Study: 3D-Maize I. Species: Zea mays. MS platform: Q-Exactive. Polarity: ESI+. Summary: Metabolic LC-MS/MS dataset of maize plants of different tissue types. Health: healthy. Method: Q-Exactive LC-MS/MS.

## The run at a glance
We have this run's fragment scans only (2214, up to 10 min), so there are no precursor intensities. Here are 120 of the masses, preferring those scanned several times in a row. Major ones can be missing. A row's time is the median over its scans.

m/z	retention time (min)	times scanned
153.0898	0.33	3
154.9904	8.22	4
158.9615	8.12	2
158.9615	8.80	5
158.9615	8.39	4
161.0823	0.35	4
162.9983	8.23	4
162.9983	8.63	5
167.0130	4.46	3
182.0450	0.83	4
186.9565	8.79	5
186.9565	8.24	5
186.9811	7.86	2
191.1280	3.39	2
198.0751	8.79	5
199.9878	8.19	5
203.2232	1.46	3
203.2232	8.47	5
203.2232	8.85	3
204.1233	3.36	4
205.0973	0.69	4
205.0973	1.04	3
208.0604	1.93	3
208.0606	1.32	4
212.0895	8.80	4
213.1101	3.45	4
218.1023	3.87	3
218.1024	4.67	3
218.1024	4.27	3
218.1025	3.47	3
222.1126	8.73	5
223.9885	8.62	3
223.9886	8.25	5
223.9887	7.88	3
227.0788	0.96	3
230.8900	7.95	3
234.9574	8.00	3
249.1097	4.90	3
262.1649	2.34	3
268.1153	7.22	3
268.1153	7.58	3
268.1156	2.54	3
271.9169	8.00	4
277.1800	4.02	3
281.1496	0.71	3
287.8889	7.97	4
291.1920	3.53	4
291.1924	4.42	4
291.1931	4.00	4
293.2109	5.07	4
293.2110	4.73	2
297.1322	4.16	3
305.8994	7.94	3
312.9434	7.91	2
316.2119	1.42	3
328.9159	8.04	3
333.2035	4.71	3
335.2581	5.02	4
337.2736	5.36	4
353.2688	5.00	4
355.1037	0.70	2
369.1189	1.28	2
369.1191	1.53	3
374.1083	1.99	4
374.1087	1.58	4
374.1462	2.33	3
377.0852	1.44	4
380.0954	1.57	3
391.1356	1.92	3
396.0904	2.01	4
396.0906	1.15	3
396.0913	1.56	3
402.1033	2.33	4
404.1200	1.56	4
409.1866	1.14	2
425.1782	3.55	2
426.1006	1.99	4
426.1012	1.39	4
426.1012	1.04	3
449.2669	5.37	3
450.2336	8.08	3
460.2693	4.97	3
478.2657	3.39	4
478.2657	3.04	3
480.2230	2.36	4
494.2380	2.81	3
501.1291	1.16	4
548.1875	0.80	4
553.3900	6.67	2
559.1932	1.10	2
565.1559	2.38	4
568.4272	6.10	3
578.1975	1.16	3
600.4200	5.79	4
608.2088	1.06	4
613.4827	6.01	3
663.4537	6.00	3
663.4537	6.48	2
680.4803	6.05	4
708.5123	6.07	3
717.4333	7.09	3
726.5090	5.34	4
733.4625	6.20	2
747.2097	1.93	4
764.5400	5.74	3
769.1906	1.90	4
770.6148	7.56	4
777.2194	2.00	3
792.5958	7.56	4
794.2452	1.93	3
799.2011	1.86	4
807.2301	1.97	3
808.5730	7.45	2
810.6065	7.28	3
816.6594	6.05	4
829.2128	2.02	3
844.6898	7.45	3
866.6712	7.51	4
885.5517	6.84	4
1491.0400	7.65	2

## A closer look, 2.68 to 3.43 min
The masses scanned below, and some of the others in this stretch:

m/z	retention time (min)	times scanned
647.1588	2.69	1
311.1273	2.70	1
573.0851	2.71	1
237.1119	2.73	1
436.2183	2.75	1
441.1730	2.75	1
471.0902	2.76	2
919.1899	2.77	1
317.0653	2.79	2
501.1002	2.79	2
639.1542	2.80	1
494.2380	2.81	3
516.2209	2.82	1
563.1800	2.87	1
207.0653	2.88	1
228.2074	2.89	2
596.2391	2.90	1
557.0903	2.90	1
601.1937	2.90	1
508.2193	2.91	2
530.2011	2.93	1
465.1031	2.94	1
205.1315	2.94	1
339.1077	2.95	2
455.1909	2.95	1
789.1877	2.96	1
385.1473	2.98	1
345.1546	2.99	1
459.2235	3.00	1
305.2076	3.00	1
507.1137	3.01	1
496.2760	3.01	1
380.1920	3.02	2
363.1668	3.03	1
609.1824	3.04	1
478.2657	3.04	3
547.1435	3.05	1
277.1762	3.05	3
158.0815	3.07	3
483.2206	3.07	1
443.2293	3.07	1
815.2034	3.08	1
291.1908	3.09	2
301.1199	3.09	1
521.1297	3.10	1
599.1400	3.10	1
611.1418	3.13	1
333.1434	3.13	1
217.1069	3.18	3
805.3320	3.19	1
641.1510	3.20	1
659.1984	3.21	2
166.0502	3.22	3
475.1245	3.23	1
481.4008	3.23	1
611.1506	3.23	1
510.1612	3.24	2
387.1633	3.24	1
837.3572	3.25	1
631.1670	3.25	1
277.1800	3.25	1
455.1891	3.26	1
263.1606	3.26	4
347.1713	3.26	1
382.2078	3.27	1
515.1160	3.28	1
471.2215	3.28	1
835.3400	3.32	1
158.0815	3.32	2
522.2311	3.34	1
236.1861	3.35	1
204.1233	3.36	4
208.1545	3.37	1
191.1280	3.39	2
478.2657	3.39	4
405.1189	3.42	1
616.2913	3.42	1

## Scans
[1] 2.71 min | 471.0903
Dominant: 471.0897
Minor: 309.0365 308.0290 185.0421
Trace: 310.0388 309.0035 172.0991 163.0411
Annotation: [M+Na]+ of C21H20O11; probably Kaempferol-3-O-glucoside, O=c1c(OC2OC(CO)C(O)C(O)C2O)c(-c2ccc(O)cc2)oc2cc(O)cc(O)c12 or a near isomer. Likely class: Flavonoids.
Peak assignments:
m/z 185.0421 C6H10NaO5+
m/z 308.0290 C15H9NaO6+•
m/z 309.0365 C15H10NaO6+
m/z 471.0897 precursor

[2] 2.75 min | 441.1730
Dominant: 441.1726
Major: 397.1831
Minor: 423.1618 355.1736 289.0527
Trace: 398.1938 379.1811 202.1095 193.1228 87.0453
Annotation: Likely formula C19H30O10 ([M+Na]+, ion C19H30NaO10+).
Structure candidates for C19H30O10 [M+Na]+, most likely first:
0.09 CC(C)C1=CC(OC2OC(COC(=O)CC(=O)O)C(O)C(O)C2O)C(C)(O)CC1
0.04 C=CC(C)(O)CCC=C(C)COC1OC(COC(=O)CC(=O)O)C(O)C(O)C1O (in silico)
0.87 other
Peak assignments:
m/z 87.0453 C4H7O2+
m/z 193.1228 C12H17O2+
m/z 289.0527 C9H14NaO9+
m/z 355.1736 C16H28NaO7+ (loss of C3H2O3)
m/z 397.1831 C18H30NaO8+ (loss of CO2)
m/z 423.1618 C19H28NaO9+ (loss of H2O)
m/z 441.1726 precursor

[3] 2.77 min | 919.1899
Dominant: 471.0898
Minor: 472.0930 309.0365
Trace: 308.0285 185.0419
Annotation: Elutes with scan 1, and the two masses fit one molecule, C21H20O11, as [M+Na]+ there and [2M+Na]+ here. The ion is then C42H40NaO22+.
Peak assignments:
m/z 185.0419 C6H10NaO5+
m/z 309.0365 C15H10NaO6+

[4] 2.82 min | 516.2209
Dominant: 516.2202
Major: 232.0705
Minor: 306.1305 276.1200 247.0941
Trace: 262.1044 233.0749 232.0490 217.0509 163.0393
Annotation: Likely formula C25H35NO9 ([M+Na]+, ion C25H35NNaO9+). Likely class: Benzene and substituted derivatives.
Structure candidates for C25H35NO9 [M+Na]+, most likely first:
0.44 COc1cc(C(NCCO)C(CO)Oc2c(OC)cc(C=CCO)cc2OC)cc(OC)c1OC
0.04 COc1cc(C(C(CO)Oc2c(OC)cc(C=CCO)cc2OC)N(C)CCO)cc(OC)c1O (in silico)
0.52 other
Peak assignments:
m/z 163.0393 C9H7O3+
m/z 217.0509 C12H9O4+
m/z 232.0705 C11H13NaO4+•
m/z 247.0941 C12H16NaO4+
m/z 516.2202 precursor

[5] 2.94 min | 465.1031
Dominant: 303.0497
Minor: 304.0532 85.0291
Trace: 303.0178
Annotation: Neutral formula C21H20O12 ([M+H]+); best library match Hyperoside, SMILES C1(O)C(CO)OC(Oc2c(-c3ccc(O)c(O)c3)oc3cc(O)cc(O)c3c2=O)C(O)C1O. The spectrum does not separate it from Isoquercitroside (O=c1c(OC2OC(C(O)CO)C(O)C2O)c(-c2ccc(O)c(O)c2)oc2cc(O)cc(O)c12). Belongs to Flavonoids.
Peak assignments:
m/z 85.0291 C4H5O2+
m/z 303.0497 C15H11O7+

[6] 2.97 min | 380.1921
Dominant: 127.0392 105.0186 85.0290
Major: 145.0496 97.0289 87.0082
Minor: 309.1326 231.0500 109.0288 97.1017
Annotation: Likely formula C16H26O9 ([M+NH4]+, ion C16H30NO9+).
Peak assignments:
m/z 85.0290 C4H5O2+
m/z 87.0082 C3H3O3+
m/z 97.0289 C5H5O2+
m/z 97.1017 C7H13+
m/z 105.0186 C3H5O4+
m/z 109.0288 C6H5O2+
m/z 127.0392 C6H7O3+
m/z 145.0496 C6H9O4+

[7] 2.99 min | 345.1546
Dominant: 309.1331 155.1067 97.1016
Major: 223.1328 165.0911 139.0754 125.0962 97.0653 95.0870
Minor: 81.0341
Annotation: Ion formula C16H25O8+; adduct and structure open.
Peak assignments:
m/z 81.0341 C5H5O+
m/z 97.0653 C6H9O+
m/z 97.1016 C7H13+
m/z 125.0962 C8H13O+
m/z 139.0754 C8H11O2+
m/z 155.1067 C9H15O2+
m/z 165.0911 C10H13O2+
m/z 223.1328 C13H19O3+
m/z 309.1331 C16H21O6+ (loss of 2 H2O)

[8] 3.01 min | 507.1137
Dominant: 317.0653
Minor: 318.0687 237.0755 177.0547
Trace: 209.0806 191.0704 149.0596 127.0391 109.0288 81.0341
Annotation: Likely formula C23H22O13 ([M+H]+, ion C23H23O13+). Likely class: Flavonoids.
Peak assignments:
m/z 81.0341 C5H5O+
m/z 109.0288 C6H5O2+
m/z 127.0391 C6H7O3+
m/z 149.0596 C9H9O2+
m/z 177.0547 C10H9O3+
m/z 191.0704 C11H11O3+
m/z 209.0806 C11H13O4+
m/z 237.0755 C12H13O5+
m/z 317.0653 C16H13O7+

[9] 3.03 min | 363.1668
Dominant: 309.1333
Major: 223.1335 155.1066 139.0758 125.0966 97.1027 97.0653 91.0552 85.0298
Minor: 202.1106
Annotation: Appears at about the same time as scan 6, and together they fit one molecule, C16H26O9, as [M+NH4]+ there and [M+H]+ here. Without that clue: Small ions: 125.0966 C8H13O+, 97.0653 C6H9O+, 91.0552 C7H7+.

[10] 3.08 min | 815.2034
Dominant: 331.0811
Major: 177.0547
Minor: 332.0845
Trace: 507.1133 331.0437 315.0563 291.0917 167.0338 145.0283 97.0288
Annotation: COc1cc(-c2cc(=O)c3c(O)cc(OC4OC(C(=O)O)C(O)C(O)C4OC4OC(COC(=O)C=Cc5ccc(O)cc5)C(O)C(O)C4O)cc3o2)cc(OC)c1O or a close isomer (C38H38O20, [M+H]+). Likely class: Flavonoids.
Peak assignments:
m/z 97.0288 C5H5O2+
m/z 145.0283 C9H5O2+
m/z 167.0338 C8H7O4+
m/z 177.0547 C10H9O3+
m/z 291.0917 C8H19O11+
m/z 315.0563 C9H15O12+
m/z 331.0811 C17H15O7+
m/z 507.1133 C23H23O13+

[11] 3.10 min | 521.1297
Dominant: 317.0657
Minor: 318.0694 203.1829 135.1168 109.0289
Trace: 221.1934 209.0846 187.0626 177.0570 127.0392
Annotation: Likely formula C24H24O13 ([M+H]+, ion C24H25O13+).
Peak assignments:
m/z 109.0289 C6H5O2+
m/z 127.0392 C6H7O3+
m/z 135.1168 C10H15+
m/z 317.0657 C16H13O7+

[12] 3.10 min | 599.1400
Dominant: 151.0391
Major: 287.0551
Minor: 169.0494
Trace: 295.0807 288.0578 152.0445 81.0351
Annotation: Ion formula C29H27O14+; adduct and structure open.
Peak assignments:
m/z 151.0391 C8H7O3+
m/z 169.0494 C8H9O4+
m/z 287.0551 C15H11O6+
m/z 295.0807 C14H15O7+

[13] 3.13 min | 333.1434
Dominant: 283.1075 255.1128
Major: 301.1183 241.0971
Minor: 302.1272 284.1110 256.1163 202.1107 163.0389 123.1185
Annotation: Likely formula C17H20N2O5 ([M+H]+, ion C17H21N2O5+).
Peak assignments:
m/z 163.0389 C9H7O3+
m/z 202.1107 C12H14N2O+•
m/z 241.0971 C14H13N2O2+ (loss of C3H8O3)
m/z 255.1128 C15H15N2O2+ (loss of C2H6O3)
m/z 283.1075 C16H15N2O3+
m/z 301.1183 C16H17N2O4+ (loss of CH4O)
m/z 302.1272 C16H18N2O4+•

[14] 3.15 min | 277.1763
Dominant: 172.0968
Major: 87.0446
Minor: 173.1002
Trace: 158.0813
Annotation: Best ion formula, uncertain: C12H25N2O5+.
Peak assignments:
m/z 87.0446 C4H7O2+
m/z 158.0813 C7H12NO3+
m/z 172.0968 C8H14NO3+

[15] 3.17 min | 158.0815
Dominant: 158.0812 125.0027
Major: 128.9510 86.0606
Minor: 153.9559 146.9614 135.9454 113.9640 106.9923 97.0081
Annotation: Ion formula C7H12NO3+; adduct and structure open. This ion alone may not settle the call. Much of the strong signal is not assigned to this ion.

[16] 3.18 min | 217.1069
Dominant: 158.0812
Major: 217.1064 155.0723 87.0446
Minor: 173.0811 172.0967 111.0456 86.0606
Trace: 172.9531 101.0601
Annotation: Best ion formula, uncertain: C9H14N4NaO+. This spectrum alone may not be enough to confirm it.
Structure candidates for C9H14N4O [M+Na]+, most likely first:
0.42 Azimexon, CC(C)(N1CC1C#N)N1CC1C(N)=O
0.58 other
Peak assignments:
m/z 86.0606 C4H8NO+
m/z 158.0812 C8H11N2Na+•
m/z 173.0811 C7H10N4Na+ (loss of C2H4O)
m/z 217.1064 precursor

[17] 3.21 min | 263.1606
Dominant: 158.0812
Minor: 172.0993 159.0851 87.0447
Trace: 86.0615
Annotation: Best ion formula, uncertain: C11H23N2O5+.
Structure candidates, most likely first:
0.06 NCCOCCOCCNC(=O)CCCC(=O)O as [M+H]+
0.06 2-(butanoylamino)-5-ethoxy-5-oxopentanoic acid, CCCC(=O)NC(CCC(=O)OCC)C(=O)O as [M+NH4]+
0.88 other
Peak assignments:
m/z 87.0447 C4H7O2+
m/z 158.0812 C7H12NO3+
m/z 172.0993 C11H12N2+•

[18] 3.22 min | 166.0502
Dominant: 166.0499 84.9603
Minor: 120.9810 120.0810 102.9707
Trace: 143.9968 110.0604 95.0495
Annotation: Likely calcium adduct ion: CaC2H12N3O3+.

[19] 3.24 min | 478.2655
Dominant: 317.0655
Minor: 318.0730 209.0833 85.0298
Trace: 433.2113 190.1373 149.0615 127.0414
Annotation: Best ion formula, uncertain: C22H40NO10+. A better scan would help confirm this. Much of the strong signal is not assigned to this ion.

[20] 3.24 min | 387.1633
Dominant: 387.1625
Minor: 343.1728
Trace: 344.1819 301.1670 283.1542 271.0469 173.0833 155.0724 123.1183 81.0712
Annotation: Likely formula C16H28O9 ([M+Na]+, ion C16H28NaO9+). This ion alone may not settle the call.
Peak assignments:
m/z 283.1542 C15H23O5+
m/z 301.1670 C15H25O6+ (loss of CH3NaO3)
m/z 343.1728 C15H28NaO7+ (loss of CO2)
m/z 387.1625 precursor

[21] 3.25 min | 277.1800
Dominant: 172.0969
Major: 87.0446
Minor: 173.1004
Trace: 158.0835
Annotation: Best ion formula, uncertain: C17H25O3+. This ion alone may not settle the call. Much of the strong signal is not assigned to this ion.

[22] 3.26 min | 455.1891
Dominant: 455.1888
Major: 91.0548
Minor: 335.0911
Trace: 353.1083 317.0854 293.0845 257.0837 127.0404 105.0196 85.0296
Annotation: Tentatively 1,4,7,14,17,20-hexaoxacyclohexacosane-8,13,21,26-tetrone, O=C1CCCCC(=O)OCCOCCOC(=O)CCCCC(=O)OCCOCCO1 (C20H32O10, [M+Na]+). Likely class: Carboxylic acids and derivatives. This ion alone may not settle the call.
Peak assignments:
m/z 85.0296 C4H5O2+
m/z 91.0548 C7H7+
m/z 105.0196 C3H5O4+
m/z 293.0845 C9H18NaO9+
m/z 317.0854 C11H18NaO9+
m/z 455.1888 precursor

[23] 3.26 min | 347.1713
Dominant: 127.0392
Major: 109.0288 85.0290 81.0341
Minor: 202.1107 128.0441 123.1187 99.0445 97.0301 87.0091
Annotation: Small ions: 109.0288 C6H5O2+, 99.0445 C5H7O2+, 85.0290 C4H5O2+, 81.0341 C5H5O+. Candidate ion formulas, none certain: C17H23N4O4+, score 0.26.

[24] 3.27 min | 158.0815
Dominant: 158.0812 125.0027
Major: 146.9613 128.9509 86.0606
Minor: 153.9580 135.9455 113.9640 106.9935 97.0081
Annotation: Ion formula C7H12NO3+; adduct and structure open. This ion alone may not settle the call. Much of the strong signal is not assigned to this ion.

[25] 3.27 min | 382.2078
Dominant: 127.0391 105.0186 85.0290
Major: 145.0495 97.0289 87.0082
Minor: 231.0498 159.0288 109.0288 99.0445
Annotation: Comes out with scan 20, and together they fit one molecule, C16H28O9, as [M+Na]+ there and [M+NH4]+ here. That would make the ion C16H32NO9+.
Peak assignments:
m/z 85.0290 C4H5O2+
m/z 87.0082 C3H3O3+
m/z 97.0289 C5H5O2+
m/z 99.0445 C5H7O2+
m/z 105.0186 C3H5O4+
m/z 109.0288 C6H5O2+
m/z 127.0391 C6H7O3+
m/z 145.0495 C6H9O4+
m/z 159.0288 C6H7O5+

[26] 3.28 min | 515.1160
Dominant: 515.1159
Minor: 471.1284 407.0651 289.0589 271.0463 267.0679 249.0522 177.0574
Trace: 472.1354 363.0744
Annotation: Ion formula C23H24NaO12+; adduct and structure open. This ion alone may not settle the call.

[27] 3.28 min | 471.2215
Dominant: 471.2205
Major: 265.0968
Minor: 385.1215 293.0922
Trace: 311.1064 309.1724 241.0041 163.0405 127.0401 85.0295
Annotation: Best ion formula, uncertain: C21H36NaO10+. This ion alone may not settle the call.

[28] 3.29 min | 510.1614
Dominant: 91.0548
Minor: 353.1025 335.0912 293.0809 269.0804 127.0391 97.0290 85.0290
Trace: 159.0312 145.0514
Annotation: Likely formula C23H24O12 ([M+NH4]+, ion C23H28NO12+). Likely class: Organooxygen compounds.
Peak assignments:
m/z 85.0290 C4H5O2+
m/z 91.0548 C7H7+
m/z 97.0290 C5H5O2+
m/z 127.0391 C6H7O3+
m/z 269.0804 C16H13O4+
m/z 335.0912 C20H15O5+
m/z 353.1025 C20H17O6+

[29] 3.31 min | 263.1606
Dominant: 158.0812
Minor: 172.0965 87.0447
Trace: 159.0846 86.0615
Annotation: Best ion formula, uncertain: C11H23N2O5+.
Structure candidates, most likely first:
0.06 NCCOCCOCCNC(=O)CCCC(=O)O as [M+H]+
0.06 2-(butanoylamino)-5-ethoxy-5-oxopentanoic acid, CCCC(=O)NC(CCC(=O)OCC)C(=O)O as [M+NH4]+
0.88 other
Peak assignments:
m/z 87.0447 C4H7O2+
m/z 158.0812 C7H12NO3+
m/z 172.0965 C8H14NO3+ (loss of C3H9NO2)

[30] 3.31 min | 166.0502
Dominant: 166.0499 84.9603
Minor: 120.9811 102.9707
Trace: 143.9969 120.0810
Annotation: Likely calcium adduct ion: CaC2H12N3O3+.

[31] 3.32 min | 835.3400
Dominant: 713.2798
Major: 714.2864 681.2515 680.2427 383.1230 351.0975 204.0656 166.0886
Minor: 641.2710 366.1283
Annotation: Best ion formula, uncertain: C42H51N4O14+. A better scan would help confirm this.
Peak assignments:
m/z 204.0656 C11H10NO3+
m/z 351.0975 C19H15N2O5+
m/z 366.1283 C28H16N+
m/z 383.1230 C17H21NO9+•
m/z 713.2798 C37H45O14+
m/z 714.2864 C35H44N3O13+

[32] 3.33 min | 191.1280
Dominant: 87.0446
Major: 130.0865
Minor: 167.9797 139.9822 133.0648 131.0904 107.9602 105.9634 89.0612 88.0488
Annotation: Likely formula C9H18O4 ([M+H]+, ion C9H19O4+). Much of the strong signal is not assigned to this ion.

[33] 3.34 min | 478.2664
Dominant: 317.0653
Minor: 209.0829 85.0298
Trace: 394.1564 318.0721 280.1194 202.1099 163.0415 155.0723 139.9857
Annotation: Best ion formula, uncertain: C22H40NO10+. A better scan would help confirm this. Much of the strong signal is not assigned to this ion.

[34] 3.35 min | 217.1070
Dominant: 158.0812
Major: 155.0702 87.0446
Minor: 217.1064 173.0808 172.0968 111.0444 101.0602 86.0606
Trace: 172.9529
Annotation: Best ion formula, uncertain: C9H14N4NaO+. This spectrum alone may not be enough to confirm it.
Structure candidates for C9H14N4O [M+Na]+, most likely first:
0.42 Azimexon, CC(C)(N1CC1C#N)N1CC1C(N)=O
0.58 other
Peak assignments:
m/z 86.0606 C4H8NO+
m/z 158.0812 C8H11N2Na+•
m/z 173.0808 C7H10N4Na+ (loss of C2H4O)
m/z 217.1064 precursor

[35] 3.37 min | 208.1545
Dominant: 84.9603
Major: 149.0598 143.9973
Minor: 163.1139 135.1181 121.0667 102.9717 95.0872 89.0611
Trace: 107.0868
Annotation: Elutes with scan 32, and the two masses fit one molecule, C9H18O4, as [M+H]+ there and [M+NH4]+ here. That would make the ion C9H22NO4+.

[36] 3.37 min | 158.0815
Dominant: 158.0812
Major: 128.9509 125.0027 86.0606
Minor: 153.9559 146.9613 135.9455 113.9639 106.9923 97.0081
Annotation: Ion formula C7H12NO3+; adduct and structure open. This ion alone may not settle the call. Much of the strong signal is not assigned to this ion.

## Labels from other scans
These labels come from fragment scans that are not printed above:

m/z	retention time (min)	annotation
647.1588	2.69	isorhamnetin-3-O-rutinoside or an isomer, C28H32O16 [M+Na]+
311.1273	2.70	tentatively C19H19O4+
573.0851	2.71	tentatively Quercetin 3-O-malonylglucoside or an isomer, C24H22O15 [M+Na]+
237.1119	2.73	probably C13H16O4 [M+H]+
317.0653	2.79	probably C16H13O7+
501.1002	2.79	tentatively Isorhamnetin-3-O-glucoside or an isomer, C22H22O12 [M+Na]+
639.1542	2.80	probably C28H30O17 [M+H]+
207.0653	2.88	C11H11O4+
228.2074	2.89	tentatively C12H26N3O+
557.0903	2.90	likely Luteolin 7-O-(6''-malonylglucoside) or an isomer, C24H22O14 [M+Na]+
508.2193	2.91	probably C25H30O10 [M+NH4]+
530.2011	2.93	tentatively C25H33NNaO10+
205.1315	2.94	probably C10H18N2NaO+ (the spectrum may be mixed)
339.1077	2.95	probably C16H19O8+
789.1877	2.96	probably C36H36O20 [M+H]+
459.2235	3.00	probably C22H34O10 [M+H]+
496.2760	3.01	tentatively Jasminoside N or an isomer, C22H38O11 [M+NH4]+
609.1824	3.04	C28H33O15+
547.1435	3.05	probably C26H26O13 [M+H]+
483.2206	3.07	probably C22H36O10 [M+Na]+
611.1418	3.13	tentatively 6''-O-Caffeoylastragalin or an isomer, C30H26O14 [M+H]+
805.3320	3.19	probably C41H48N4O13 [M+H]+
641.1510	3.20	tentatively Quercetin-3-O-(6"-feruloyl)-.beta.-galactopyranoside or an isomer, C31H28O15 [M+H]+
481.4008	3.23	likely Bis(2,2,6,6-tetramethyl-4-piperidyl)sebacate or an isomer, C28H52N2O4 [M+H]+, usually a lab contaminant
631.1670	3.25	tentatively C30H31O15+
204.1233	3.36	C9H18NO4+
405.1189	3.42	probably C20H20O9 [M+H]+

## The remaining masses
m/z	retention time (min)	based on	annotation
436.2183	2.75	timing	probably [M+NH4]+ of the molecule that gives 441.1730 (C19H30O10)
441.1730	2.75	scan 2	probably C19H30O10 [M+Na]+
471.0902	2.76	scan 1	likely Kaempferol-3-O-glucoside or an isomer, C21H20O11 [M+Na]+
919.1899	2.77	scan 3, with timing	probably [2M+Na]+ of the molecule that gives 471.0902 (likely Kaempferol-3-O-glucoside or an isomer)
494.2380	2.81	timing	probably [M+H]+ of the molecule that gives 516.2209 (C25H35NO9)
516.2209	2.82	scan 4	probably C25H35NO9 [M+Na]+
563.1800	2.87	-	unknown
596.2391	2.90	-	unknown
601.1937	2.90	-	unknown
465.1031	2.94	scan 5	putatively Hyperoside or an isomer, C21H20O12 [M+H]+
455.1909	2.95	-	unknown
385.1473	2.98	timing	probably [M+Na]+ of the molecule that gives 380.1920 (C16H26O9)
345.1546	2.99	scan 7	C16H25O8+
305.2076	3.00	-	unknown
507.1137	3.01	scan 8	probably C23H22O13 [M+H]+
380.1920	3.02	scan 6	probably C16H26O9 [M+NH4]+
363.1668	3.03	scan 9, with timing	probably [M+H]+ of the molecule that gives 380.1920 (C16H26O9)
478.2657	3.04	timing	probably [M+NH4]+ of the molecule that gives 483.2206 (C22H36O10)
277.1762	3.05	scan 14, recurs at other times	tentatively C12H25N2O5+ (perhaps background, or a peak's tail)
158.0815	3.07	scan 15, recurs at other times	probably C7H12NO3+ (the spectrum may be mixed) (perhaps background, or a peak's tail)
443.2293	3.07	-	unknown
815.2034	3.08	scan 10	COc1cc(-c2cc(=O)c3c(O)cc(OC4OC(C(=O)O)C(O)C(O)C4OC4OC(COC(=O)C=Cc5ccc(O)cc5)C(O)C(O)C4O)cc3o2)cc(OC)c1O or an isomer, C38H38O20 [M+H]+
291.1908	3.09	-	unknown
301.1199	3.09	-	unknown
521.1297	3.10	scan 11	probably C24H24O13 [M+H]+
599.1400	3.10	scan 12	C29H27O14+
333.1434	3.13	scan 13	probably C17H20N2O5 [M+H]+
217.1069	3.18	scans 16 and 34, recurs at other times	tentatively C9H14N4NaO+ (perhaps background, or a peak's tail)
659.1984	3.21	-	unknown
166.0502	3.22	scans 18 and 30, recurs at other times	probably a calcium adduct ion (perhaps background, or a peak's tail)
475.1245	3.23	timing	probably [M+H-H2O]+ of the molecule that gives 510.1612 (C23H24O12)
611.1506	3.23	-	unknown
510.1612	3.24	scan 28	probably C23H24O12 [M+NH4]+
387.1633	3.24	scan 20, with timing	probably [M+Na]+ of the molecule that gives 382.2078 (C16H28O9)
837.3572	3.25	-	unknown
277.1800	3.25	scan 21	tentatively C17H25O3+ (the spectrum may be mixed)
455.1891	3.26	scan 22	tentatively 1,4,7,14,17,20-hexaoxacyclohexacosane-8,13,21,26-tetrone, C20H32O10 [M+Na]+, usually a lab contaminant
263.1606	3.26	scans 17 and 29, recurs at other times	tentatively C11H23N2O5+ (perhaps background, or a peak's tail)
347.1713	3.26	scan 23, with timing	probably [M+H-H2O]+ of the molecule that gives 382.2078 (C16H28O9)
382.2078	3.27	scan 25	probably C16H28O9 [M+NH4]+
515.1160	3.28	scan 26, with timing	probably [M+Na]+ of the molecule that gives 510.1612 (C23H24O12)
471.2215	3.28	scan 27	tentatively C21H36NaO10+
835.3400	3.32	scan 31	tentatively C42H51N4O14+
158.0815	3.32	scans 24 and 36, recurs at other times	probably C7H12NO3+ (the spectrum may be mixed) (perhaps background, or a peak's tail)
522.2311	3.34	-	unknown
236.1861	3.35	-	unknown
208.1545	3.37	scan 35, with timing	probably [M+NH4]+ of the molecule that gives 191.1280 (C9H18O4)
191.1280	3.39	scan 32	probably C9H18O4 [M+H]+ (the spectrum may be mixed)
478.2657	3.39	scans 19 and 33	tentatively C22H40NO10+ (the spectrum may be mixed)
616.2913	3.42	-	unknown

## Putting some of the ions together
- At 2.75 min, 2 masses probably come from one molecule, C19H30O10: 441.1730 [M+Na]+ and 436.2183 [M+NH4]+.
- At 2.76 min, 2 masses probably come from one molecule, likely Kaempferol-3-O-glucoside or an isomer (C21H20O11): 471.0902 [M+Na]+ and 919.1899 [2M+Na]+.
- At 2.82 min, 2 masses probably come from one molecule, C25H35NO9: 516.2209 [M+Na]+ and 494.2380 [M+H]+.
- At 3.02 min, 3 masses probably come from one molecule, C16H26O9: 380.1920 [M+NH4]+, 363.1668 [M+H]+ and 385.1473 [M+Na]+.
- At 3.07 min, 2 masses probably come from one molecule, C22H36O10: 483.2206 [M+Na]+ and 478.2657 [M+NH4]+.
- At 3.24 min, 3 masses probably come from one molecule, C23H24O12: 510.1612 [M+NH4]+, 515.1160 [M+Na]+ and 475.1245 [M+H-H2O]+.
- At 3.27 min, 3 masses probably come from one molecule, C16H28O9: 382.2078 [M+NH4]+, 387.1633 [M+Na]+ and 347.1713 [M+H-H2O]+.
- At 3.39 min, 2 masses probably come from one molecule, C9H18O4: 191.1280 [M+H]+ and 208.1545 [M+NH4]+.